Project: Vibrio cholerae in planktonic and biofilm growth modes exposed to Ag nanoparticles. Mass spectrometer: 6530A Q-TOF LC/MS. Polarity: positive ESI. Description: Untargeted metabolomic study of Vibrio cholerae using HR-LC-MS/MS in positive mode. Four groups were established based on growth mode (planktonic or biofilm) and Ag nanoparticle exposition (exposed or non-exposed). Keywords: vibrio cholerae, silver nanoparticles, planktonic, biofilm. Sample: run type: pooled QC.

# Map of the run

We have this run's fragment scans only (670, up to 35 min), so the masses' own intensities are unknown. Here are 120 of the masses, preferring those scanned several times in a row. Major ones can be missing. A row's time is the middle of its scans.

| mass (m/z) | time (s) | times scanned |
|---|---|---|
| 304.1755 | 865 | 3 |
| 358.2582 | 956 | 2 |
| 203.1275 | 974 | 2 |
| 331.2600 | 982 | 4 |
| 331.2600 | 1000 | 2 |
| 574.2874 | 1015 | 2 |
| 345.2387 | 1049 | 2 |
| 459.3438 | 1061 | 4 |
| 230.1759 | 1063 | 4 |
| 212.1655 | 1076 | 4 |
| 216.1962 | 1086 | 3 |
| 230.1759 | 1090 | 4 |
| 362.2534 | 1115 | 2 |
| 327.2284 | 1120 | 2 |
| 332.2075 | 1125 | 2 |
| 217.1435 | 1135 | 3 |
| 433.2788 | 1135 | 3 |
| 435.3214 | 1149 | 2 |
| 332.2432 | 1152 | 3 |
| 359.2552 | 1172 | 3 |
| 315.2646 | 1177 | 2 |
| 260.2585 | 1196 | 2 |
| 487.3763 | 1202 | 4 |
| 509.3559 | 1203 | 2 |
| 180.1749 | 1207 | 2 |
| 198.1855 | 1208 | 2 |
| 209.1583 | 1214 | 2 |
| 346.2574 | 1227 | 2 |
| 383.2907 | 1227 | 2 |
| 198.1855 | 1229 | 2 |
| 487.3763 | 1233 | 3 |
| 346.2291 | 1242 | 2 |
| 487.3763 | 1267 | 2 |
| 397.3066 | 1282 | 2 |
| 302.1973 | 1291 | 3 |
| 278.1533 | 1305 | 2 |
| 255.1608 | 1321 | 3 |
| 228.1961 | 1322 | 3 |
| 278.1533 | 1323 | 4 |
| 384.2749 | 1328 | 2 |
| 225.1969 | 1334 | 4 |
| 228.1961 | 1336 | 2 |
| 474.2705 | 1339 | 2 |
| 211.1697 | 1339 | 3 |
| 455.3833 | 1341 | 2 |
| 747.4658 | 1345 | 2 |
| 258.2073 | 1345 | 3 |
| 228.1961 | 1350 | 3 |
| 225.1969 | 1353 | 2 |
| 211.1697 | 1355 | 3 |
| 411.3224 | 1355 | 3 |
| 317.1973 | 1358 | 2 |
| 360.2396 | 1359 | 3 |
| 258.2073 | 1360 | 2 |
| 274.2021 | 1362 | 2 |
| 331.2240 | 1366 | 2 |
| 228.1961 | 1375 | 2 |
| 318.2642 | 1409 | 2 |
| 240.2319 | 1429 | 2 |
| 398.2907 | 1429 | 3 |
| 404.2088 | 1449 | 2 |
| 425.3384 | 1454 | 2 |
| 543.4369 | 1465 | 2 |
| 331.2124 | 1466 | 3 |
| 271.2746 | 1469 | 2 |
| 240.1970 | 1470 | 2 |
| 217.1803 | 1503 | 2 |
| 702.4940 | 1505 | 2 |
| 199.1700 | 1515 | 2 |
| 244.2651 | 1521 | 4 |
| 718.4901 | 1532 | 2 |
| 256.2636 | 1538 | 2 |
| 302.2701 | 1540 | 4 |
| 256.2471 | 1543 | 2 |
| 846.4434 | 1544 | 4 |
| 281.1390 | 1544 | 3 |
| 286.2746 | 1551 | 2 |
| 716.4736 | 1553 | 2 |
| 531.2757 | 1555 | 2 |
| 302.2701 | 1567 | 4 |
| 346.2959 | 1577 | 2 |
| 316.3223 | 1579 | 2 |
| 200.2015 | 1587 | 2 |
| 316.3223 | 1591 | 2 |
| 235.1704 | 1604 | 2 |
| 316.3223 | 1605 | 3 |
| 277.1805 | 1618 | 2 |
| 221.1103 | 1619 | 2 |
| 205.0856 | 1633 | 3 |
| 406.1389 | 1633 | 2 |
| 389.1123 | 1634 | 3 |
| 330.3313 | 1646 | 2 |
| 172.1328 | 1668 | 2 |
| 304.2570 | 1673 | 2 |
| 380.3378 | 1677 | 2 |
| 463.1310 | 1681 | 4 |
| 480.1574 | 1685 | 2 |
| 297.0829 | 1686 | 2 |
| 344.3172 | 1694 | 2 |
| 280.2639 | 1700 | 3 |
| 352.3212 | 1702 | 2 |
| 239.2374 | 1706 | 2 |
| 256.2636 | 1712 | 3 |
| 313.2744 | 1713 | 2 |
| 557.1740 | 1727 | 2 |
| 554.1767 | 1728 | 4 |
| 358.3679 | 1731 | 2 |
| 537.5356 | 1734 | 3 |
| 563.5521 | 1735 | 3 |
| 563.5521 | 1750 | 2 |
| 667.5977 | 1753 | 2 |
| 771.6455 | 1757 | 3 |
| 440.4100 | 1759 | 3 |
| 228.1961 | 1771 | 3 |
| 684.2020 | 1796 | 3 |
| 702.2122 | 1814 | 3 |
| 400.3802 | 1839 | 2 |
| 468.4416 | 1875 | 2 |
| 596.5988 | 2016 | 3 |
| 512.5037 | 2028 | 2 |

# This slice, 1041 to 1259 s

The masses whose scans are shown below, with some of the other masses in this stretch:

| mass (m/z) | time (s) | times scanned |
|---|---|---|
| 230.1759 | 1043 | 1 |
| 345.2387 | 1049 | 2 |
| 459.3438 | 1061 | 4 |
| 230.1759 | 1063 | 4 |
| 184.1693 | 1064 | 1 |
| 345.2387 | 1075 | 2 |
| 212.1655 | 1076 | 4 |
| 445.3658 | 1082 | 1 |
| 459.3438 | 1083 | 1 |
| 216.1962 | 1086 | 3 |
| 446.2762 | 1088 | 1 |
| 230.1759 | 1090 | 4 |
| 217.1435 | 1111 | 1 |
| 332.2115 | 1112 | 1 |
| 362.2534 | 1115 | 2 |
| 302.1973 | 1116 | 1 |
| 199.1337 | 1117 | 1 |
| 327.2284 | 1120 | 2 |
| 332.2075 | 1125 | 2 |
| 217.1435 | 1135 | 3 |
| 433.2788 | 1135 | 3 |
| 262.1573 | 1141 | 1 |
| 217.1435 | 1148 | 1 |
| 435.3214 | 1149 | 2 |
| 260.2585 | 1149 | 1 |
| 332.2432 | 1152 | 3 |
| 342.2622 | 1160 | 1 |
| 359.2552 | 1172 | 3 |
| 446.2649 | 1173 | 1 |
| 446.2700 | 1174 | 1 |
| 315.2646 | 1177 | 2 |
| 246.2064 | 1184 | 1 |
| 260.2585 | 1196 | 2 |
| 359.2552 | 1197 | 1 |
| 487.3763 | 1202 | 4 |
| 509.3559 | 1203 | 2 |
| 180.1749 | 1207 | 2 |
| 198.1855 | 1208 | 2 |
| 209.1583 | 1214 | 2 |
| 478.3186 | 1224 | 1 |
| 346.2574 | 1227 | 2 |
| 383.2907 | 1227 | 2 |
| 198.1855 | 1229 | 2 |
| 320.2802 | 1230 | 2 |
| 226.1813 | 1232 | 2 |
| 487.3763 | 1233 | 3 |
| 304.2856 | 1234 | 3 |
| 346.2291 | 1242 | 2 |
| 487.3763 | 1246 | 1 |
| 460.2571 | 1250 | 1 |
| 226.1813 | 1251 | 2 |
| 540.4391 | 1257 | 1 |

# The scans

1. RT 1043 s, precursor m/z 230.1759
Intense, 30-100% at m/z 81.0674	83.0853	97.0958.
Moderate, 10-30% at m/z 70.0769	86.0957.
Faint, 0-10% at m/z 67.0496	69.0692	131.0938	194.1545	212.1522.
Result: The ion is C12H24NO3+.
Peak formulas, by exact mass:
  69.0692: C5H9+
  83.0853: C6H11+
  86.0957: C5H12N+
  194.1545: C12H20NO+ (2 H2O lost)

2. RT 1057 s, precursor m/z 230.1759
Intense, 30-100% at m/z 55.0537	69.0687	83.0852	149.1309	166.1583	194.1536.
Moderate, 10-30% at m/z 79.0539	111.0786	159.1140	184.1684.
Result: Likely formula C12H23NO3 ([M+H]+, ion C12H24NO3+). Class: Fatty Acyls.
Peak formulas, by exact mass:
  55.0537: C4H7+
  69.0687: C5H9+
  79.0539: C6H7+
  83.0852: C6H11+
  166.1583: C11H20N+ (CH2O2 + H2O lost)
  184.1684: C11H22NO+ (CH2O2 lost)
  194.1536: C12H20NO+ (2 H2O lost)
Possible structures for C12H23NO3 [M+H]+ (probability):
  20% 12-amino-12-oxododecanoic acid, NC(=O)CCCCCCCCCCC(=O)O (in silico)
  80% something else

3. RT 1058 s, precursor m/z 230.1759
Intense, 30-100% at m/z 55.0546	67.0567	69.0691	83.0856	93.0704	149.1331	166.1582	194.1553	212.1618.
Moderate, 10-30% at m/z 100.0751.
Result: Likely formula C12H23NO3 ([M+H]+, ion C12H24NO3+). Class: Fatty Acyls.
Peak formulas, by exact mass:
  55.0546: C4H7+
  69.0691: C5H9+
  83.0856: C6H11+
  93.0704: C7H9+
  100.0751: C5H10NO+
  166.1582: C11H20N+ (CH2O2 + H2O lost)
Possible structures for C12H23NO3 [M+H]+ (probability):
  19% 12-amino-12-oxododecanoic acid, NC(=O)CCCCCCCCCCC(=O)O (in silico)
  81% something else

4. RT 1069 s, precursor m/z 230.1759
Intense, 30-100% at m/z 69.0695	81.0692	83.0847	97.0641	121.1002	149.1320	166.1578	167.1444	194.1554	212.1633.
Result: Likely formula C12H23NO3 ([M+H]+, ion C12H24NO3+). Class: Fatty Acyls.
Peak formulas, by exact mass:
  69.0695: C5H9+
  81.0692: C6H9+
  83.0847: C6H11+
  97.0641: C6H9O+
  121.1002: C9H13+
  149.1320: C11H17+
  166.1578: C11H20N+ (CH2O2 + H2O lost)
  212.1633: C12H22NO2+ (H2O lost)
Possible structures for C12H23NO3 [M+H]+ (probability):
  20% 12-amino-12-oxododecanoic acid, NC(=O)CCCCCCCCCCC(=O)O (in silico)
  80% something else

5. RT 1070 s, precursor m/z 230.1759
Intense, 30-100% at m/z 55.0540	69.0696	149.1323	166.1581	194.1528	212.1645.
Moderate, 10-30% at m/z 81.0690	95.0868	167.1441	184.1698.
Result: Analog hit: Dodecanedioic acid | O=C(O)CCCCCCCCCCC(=O)O | [M+H]+ | delta -0.9840 | +HN -O. Formula C12H23NO3, [M+H]+. Suggests O replaced by NH (such as acid to amide). The scaffold is a hypothesis.
Peak formulas, by exact mass:
  55.0540: C4H7+
  69.0696: C5H9+
  81.0690: C6H9+
  149.1323: C11H17+
  166.1581: C11H20N+ (CH2O2 + H2O lost)
  184.1698: C11H22NO+ (CH2O2 lost)
  194.1528: C12H20NO+ (2 H2O lost)
  212.1645: C12H22NO2+ (H2O lost)

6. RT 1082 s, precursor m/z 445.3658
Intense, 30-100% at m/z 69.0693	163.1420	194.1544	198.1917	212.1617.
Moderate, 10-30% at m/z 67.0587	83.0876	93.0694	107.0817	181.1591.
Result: By mass alone: 93.0694 C7H9+, 69.0693 C5H9+.

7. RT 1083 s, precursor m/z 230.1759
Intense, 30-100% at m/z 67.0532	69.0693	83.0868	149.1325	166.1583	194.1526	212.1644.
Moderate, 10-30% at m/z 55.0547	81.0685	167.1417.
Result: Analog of Dodecanedioic acid (O=C(O)CCCCCCCCCCC(=O)O); mass difference -0.9840, +HN -O. Likely C12H23NO3, observed as [M+H]+. Reads as O replaced by NH (such as acid to amide). The link is tentative.
Peak formulas, by exact mass:
  55.0547: C4H7+
  67.0532: C5H7+
  69.0693: C5H9+
  149.1325: C11H17+
  166.1583: C11H20N+ (CH2O2 + H2O lost)
  167.1417: C11H19O+ (CH5NO2 lost)
  194.1526: C12H20NO+ (2 H2O lost)
  212.1644: C12H22NO2+ (H2O lost)

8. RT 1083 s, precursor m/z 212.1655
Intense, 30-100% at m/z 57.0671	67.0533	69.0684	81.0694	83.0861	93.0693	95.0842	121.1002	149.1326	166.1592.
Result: The ion is C12H22NO2+.
Peak formulas, by exact mass:
  67.0533: C5H7+
  81.0694: C6H9+
  83.0861: C6H11+
  93.0693: C7H9+
  121.1002: C9H13+ (C3H9NO2 lost)
  149.1326: C11H17+ (CH5NO2 lost)
  166.1592: C11H20N+ (CH2O2 lost)
Possible structures (probability):
  16% azacyclotridecane-2,13-dione, O=C1CCCCCCCCCCC(=O)N1 as [M+H]+
  9% 12-amino-12-oxododecanoic acid, NC(=O)CCCCCCCCCCC(=O)O as [M+H-H2O]+ (in silico)
  75% something else

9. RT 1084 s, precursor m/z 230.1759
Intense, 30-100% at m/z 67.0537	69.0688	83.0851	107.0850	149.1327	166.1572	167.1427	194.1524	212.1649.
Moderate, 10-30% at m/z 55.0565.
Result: Likely formula C12H23NO3 ([M+H]+, ion C12H24NO3+). Class: Fatty Acyls.
Peak formulas, by exact mass:
  67.0537: C5H7+
  69.0688: C5H9+
  83.0851: C6H11+
  107.0850: C8H11+
  149.1327: C11H17+
  167.1427: C11H19O+ (CH5NO2 lost)
  194.1524: C12H20NO+ (2 H2O lost)
  212.1649: C12H22NO2+ (H2O lost)
Possible structures for C12H23NO3 [M+H]+ (probability):
  20% 12-amino-12-oxododecanoic acid, NC(=O)CCCCCCCCCCC(=O)O (in silico)
  80% something else

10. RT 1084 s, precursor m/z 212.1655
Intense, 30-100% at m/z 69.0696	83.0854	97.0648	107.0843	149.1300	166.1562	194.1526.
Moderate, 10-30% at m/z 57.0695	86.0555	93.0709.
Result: The ion is C12H22NO2+.
Peak formulas, by exact mass:
  57.0695: C4H9+
  69.0696: C5H9+
  83.0854: C6H11+
  97.0648: C6H9O+
  107.0843: C8H11+
  194.1526: C12H20NO+ (H2O lost)

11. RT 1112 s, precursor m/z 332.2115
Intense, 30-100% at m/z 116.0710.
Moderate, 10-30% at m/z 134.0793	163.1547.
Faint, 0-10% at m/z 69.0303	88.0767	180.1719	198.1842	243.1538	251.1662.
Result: By mass alone: 163.1547 C6H19N4O+, 116.0710 C5H10NO2+.

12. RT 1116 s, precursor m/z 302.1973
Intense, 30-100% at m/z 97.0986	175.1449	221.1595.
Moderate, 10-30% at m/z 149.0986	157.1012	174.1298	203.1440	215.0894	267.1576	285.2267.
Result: Best ion formula, uncertain: C15H28NO5+. Much of the strong signal is not assigned to this ion.

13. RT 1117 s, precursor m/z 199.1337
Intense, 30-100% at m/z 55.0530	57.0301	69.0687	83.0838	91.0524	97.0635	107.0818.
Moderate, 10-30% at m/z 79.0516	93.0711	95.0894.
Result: Best ion formula, uncertain: C11H19O3+. A better scan would help confirm this.

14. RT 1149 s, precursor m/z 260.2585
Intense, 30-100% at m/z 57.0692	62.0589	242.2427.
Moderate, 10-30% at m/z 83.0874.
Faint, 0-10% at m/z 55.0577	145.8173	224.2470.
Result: Likely formula C15H33NO2 ([M+H]+, ion C15H34NO2+). Much of the strong signal is not assigned to this ion.

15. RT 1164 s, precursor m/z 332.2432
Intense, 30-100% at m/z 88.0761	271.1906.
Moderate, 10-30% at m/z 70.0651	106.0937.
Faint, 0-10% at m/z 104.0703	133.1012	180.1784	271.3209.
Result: Likely formula C17H33NO5 ([M+H]+, ion C17H34NO5+).
Peak formulas, by exact mass:
  70.0651: C4H8N+
  88.0761: C4H10NO+
  104.0703: C4H10NO2+
  271.1906: C15H27O4+ (C2H7NO lost)
Possible structures for C17H33NO5 [M+H]+ (probability):
  21% O=C(O)CCCCCCCCCCCC(=O)OCCNCCO (in silico)
  79% something else

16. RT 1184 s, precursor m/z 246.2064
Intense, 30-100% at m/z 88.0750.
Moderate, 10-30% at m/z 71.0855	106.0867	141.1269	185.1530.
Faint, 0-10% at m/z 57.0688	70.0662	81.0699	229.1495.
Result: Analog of Lauryl diethanolamide (CCCCCCCCCCCC(=O)N(CCO)CCO); mass difference -42.0470, -C3H6. That gives C13H27NO3 ([M+H]+). Suggests C3H6 fewer (shorter chain). The link is tentative.
Peak formulas, by exact mass:
  57.0688: C4H9+
  71.0855: C5H11+
  81.0699: C6H9+
  88.0750: C4H10NO+
  106.0867: C4H12NO2+
  141.1269: C9H17O+
  185.1530: C11H21O2+ (C2H7NO lost)

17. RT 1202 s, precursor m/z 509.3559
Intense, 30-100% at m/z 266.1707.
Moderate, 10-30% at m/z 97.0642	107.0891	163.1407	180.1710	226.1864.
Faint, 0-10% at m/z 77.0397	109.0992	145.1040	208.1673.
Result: Best ion formula, uncertain: C26H50N2NaO6+. Another ion of the same compound would help confirm this.
Peak formulas, by exact mass:
  97.0642: C6H9O+
  180.1710: C10H23NNa+
  208.1673: C11H23NNaO+
  266.1707: C13H25NNaO3+

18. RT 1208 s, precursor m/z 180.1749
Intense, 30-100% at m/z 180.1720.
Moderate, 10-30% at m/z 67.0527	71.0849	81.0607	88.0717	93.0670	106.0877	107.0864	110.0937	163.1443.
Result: By mass alone: 71.0849 C5H11+.

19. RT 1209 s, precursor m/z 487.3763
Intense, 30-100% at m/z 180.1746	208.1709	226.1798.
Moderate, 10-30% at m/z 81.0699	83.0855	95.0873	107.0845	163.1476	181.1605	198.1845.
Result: Best ion formula, uncertain: C26H51N2O6+.
Peak formulas, by exact mass:
  81.0699: C6H9+
  83.0855: C6H11+
  107.0845: C8H11+
  163.1476: C12H19+
  180.1746: C12H22N+
  198.1845: C12H24NO+
  226.1798: C13H24NO2+

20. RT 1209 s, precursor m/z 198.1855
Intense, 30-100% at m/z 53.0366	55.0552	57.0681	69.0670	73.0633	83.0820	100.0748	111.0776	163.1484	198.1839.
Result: The ion is C12H24NO+. A better scan would help confirm this. Much of the strong signal is not assigned to this ion.

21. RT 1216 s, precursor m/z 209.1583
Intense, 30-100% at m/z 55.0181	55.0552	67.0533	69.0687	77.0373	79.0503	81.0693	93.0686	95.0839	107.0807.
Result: By mass alone: 107.0807 C3H11N2O2+.

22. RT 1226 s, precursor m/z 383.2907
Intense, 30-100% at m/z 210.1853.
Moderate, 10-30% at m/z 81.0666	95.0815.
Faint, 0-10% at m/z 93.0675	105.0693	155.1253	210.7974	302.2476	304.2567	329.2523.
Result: Best ion formula, uncertain: C21H39N2O4+.
Peak formulas, by exact mass:
  105.0693: C8H9+
  210.1853: C13H24NO+
  302.2476: C20H32NO+

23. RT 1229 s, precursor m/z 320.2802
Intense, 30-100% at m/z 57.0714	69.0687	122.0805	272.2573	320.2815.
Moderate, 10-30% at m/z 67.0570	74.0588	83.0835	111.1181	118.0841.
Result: By mass alone: 122.0805 C4H12NO3+, 74.0588 C3H8NO+, 69.0687 C5H9+.

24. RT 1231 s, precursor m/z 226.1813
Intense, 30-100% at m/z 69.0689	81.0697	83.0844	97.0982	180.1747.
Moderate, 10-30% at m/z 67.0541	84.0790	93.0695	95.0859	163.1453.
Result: The ion is C13H24NO2+.
Peak formulas, by exact mass:
  67.0541: C5H7+
  69.0689: C5H9+
  81.0697: C6H9+
  83.0844: C6H11+
  93.0695: C7H9+
  95.0859: C7H11+
  180.1747: C12H22N+ (CH2O2 lost)
Possible structures (probability):
  9% 13-amino-13-oxotridecanoic acid, NC(=O)CCCCCCCCCCCC(=O)O as [M+H-H2O]+ (in silico)
  3% azacyclotetradecane-2,14-dione, O=C1CCCCCCCCCCCC(=O)N1 as [M+H]+
  3% 12-(methylamino)-12-oxododecanoic acid, CNC(=O)CCCCCCCCCCC(=O)O as [M+H-H2O]+
  85% something else

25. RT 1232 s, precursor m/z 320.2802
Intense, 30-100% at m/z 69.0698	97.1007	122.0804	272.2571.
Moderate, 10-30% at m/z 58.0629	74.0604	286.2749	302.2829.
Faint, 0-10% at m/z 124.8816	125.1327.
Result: The ion is C17H38NO4+.
Peak formulas, by exact mass:
  69.0698: C5H9+
  74.0604: C3H8NO+
  97.1007: C7H13+
  122.0804: C4H12NO3+
  125.1327: C9H17+
  272.2571: C16H34NO2+ (CH4O2 lost)
Possible structures for C17H37NO4 [M+H]+ (probability):
  4% [O-][N+](CCO)(CCO)CCCCCCCCCCCCCO (in silico)
  3% CCCCCCCCCCCC(O)C[N+]([O-])(CCO)CCO (in silico)
  3% CCCCCCCCCCC(O)CC[N+]([O-])(CCO)CCO (in silico)
  90% something else

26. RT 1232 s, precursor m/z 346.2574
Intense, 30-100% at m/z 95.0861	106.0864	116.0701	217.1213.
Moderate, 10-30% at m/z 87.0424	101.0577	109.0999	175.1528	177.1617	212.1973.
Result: By mass alone: 116.0701 C5H10NO2+, 106.0864 C4H12NO2+, 95.0861 C7H11+. Ranked ion formulas (unconfirmed): C18H36NO5+ 0.12.

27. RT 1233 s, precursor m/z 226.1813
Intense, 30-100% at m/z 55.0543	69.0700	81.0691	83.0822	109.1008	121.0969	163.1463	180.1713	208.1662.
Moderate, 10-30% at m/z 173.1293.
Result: The ion is C13H24NO2+. A better scan would help confirm this. Much of the strong signal is not assigned to this ion.

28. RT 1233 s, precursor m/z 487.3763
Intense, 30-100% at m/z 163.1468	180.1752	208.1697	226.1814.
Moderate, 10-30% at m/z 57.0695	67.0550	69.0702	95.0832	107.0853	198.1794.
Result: Best ion formula, uncertain: C26H51N2O6+.
Peak formulas, by exact mass:
  57.0695: C4H9+
  67.0550: C5H7+
  69.0702: C5H9+
  107.0853: C8H11+
  163.1468: C12H19+
  180.1752: C12H22N+
  208.1697: C13H22NO+

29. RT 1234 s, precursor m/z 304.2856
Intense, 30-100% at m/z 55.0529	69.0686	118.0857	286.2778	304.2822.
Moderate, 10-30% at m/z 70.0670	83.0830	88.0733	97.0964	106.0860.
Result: The ion is C17H38NO3+. A better scan would help confirm this.

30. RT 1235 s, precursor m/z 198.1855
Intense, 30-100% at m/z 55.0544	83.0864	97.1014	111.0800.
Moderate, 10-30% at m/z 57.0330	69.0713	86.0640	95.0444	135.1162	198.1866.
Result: The ion is C12H24NO+.
Peak formulas, by exact mass:
  55.0544: C4H7+
  57.0330: C3H5O+
  97.1014: C7H13+
  111.0800: C7H11O+ (C5H13N lost)
  135.1162: C10H15+
  198.1866: C12H24NO+ (precursor)

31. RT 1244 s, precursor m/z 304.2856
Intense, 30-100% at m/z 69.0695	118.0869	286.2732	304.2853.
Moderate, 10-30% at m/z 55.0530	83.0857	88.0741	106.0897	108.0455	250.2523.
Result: Likely formula C17H37NO3 ([M+H]+, ion C17H38NO3+). Class: Organonitrogen compounds.
Peak formulas, by exact mass:
  55.0530: C4H7+
  69.0695: C5H9+
  83.0857: C6H11+
  118.0869: C5H12NO2+
  250.2523: C17H32N+ (3 H2O lost)
  286.2732: C17H36NO2+ (H2O lost)
  304.2853: C17H38NO3+ (precursor)
Possible structures for C17H37NO3 [M+H]+ (probability):
  10% CCCCCCCCCCCC(O)CN(CCO)CCO (in silico)
  90% something else

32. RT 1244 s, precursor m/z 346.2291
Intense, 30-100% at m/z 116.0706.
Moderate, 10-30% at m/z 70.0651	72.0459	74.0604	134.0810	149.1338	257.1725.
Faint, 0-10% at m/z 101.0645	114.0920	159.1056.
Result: By mass alone: 134.0810 C5H12NO3+, 116.0706 C5H10NO2+, 114.0920 C6H12NO+, 74.0604 C3H8NO+, 70.0651 C4H8N+.

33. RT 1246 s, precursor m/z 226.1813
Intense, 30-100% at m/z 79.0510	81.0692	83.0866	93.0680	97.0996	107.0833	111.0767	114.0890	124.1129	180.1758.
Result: The ion is C13H24NO2+. A better scan would help confirm this.

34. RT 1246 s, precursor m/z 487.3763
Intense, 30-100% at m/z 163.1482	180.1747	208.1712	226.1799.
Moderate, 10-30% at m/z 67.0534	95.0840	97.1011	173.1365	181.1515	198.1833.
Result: By mass alone: 163.1482 C12H19+, 97.1011 C7H13+, 67.0534 C5H7+.

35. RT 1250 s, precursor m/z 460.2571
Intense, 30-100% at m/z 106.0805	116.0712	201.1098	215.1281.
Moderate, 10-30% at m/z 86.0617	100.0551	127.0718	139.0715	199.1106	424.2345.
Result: Mass differences fit 2 H2O to 424.2345. By mass alone: 116.0712 C5H10NO2+.

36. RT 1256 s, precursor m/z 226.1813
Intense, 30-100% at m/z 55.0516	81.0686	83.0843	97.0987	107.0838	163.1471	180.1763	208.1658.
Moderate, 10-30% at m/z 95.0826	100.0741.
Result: The ion is C13H24NO2+. A better scan would help confirm this. Much of the strong signal is not assigned to this ion.

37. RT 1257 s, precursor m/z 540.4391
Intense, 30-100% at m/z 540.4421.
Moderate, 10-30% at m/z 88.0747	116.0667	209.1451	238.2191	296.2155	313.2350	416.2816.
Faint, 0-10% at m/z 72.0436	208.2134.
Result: By mass alone: 88.0747 C4H10NO+, 72.0436 C3H6NO+.

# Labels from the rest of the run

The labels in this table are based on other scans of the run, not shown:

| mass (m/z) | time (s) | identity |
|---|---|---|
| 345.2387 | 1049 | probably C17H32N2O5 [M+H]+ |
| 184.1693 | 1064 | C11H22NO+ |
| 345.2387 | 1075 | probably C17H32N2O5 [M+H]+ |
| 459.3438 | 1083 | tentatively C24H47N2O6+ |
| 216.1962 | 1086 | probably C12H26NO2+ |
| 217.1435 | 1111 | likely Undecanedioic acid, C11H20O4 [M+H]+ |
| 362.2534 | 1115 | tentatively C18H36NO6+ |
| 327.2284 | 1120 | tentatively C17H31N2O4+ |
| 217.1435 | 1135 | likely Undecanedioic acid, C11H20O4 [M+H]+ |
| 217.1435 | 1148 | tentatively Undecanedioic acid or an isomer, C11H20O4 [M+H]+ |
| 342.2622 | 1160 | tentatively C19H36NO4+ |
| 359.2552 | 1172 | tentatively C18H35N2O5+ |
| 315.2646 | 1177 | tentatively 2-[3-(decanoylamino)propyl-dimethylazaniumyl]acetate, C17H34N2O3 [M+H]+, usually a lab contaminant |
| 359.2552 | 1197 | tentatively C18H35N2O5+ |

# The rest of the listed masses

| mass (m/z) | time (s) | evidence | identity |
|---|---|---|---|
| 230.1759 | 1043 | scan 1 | C12H24NO3+ |
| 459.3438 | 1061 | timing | probably [2M+H]+ of the molecule that gives 230.1759 (C12H23NO3) |
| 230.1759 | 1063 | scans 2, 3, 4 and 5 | probably C12H23NO3 [M+H]+ |
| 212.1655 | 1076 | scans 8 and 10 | C12H22NO2+ |
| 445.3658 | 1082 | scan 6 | unknown |
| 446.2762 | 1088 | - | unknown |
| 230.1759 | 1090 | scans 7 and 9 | probably C12H23NO3 [M+H]+ |
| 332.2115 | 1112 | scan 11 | unknown |
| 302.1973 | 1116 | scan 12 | tentatively C15H28NO5+ (the spectrum may be mixed) |
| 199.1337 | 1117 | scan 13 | tentatively C11H19O3+ |
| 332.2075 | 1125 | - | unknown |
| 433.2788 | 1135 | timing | probably [2M+H]+ of the molecule that gives 217.1435 (likely Undecanedioic acid) |
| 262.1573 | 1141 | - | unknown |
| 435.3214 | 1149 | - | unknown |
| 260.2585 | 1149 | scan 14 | probably C15H33NO2 [M+H]+ (the spectrum may be mixed) |
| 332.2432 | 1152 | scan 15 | probably C17H33NO5 [M+H]+ |
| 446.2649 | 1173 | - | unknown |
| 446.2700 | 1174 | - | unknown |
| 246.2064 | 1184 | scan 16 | probably C13H27NO3 [M+H]+ |
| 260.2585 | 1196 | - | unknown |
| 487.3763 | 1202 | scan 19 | tentatively C26H51N2O6+ |
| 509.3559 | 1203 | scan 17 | tentatively C26H50N2NaO6+ |
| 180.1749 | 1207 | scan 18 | unknown |
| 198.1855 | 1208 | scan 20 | probably C12H24NO+ (the spectrum may be mixed) |
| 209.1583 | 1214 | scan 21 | unknown |
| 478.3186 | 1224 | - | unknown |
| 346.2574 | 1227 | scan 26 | unknown |
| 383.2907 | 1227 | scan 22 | tentatively C21H39N2O4+ |
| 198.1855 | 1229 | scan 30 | C12H24NO+ |
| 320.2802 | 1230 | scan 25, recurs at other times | C17H38NO4+ (perhaps background, or a peak's tail) |
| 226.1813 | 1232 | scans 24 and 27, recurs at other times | C13H24NO2+ (perhaps background, or a peak's tail) |
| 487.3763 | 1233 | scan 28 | tentatively C26H51N2O6+ |
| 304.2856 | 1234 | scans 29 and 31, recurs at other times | probably C17H37NO3 [M+H]+ (perhaps background, or a peak's tail) |
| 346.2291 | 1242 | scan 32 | unknown |
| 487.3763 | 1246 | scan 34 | unknown |
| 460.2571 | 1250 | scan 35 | unknown |
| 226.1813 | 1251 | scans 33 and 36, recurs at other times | probably C13H24NO2+ (perhaps background, or a peak's tail) |
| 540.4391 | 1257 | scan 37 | unknown |

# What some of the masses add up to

- At 1063 s, 2 masses probably come from one molecule, C12H23NO3: 230.1759 [M+H]+ and 459.3438 [2M+H]+.
- At 1135 s, 2 masses probably come from one molecule, likely Undecanedioic acid (C11H20O4): 217.1435 [M+H]+ and 433.2788 [2M+H]+.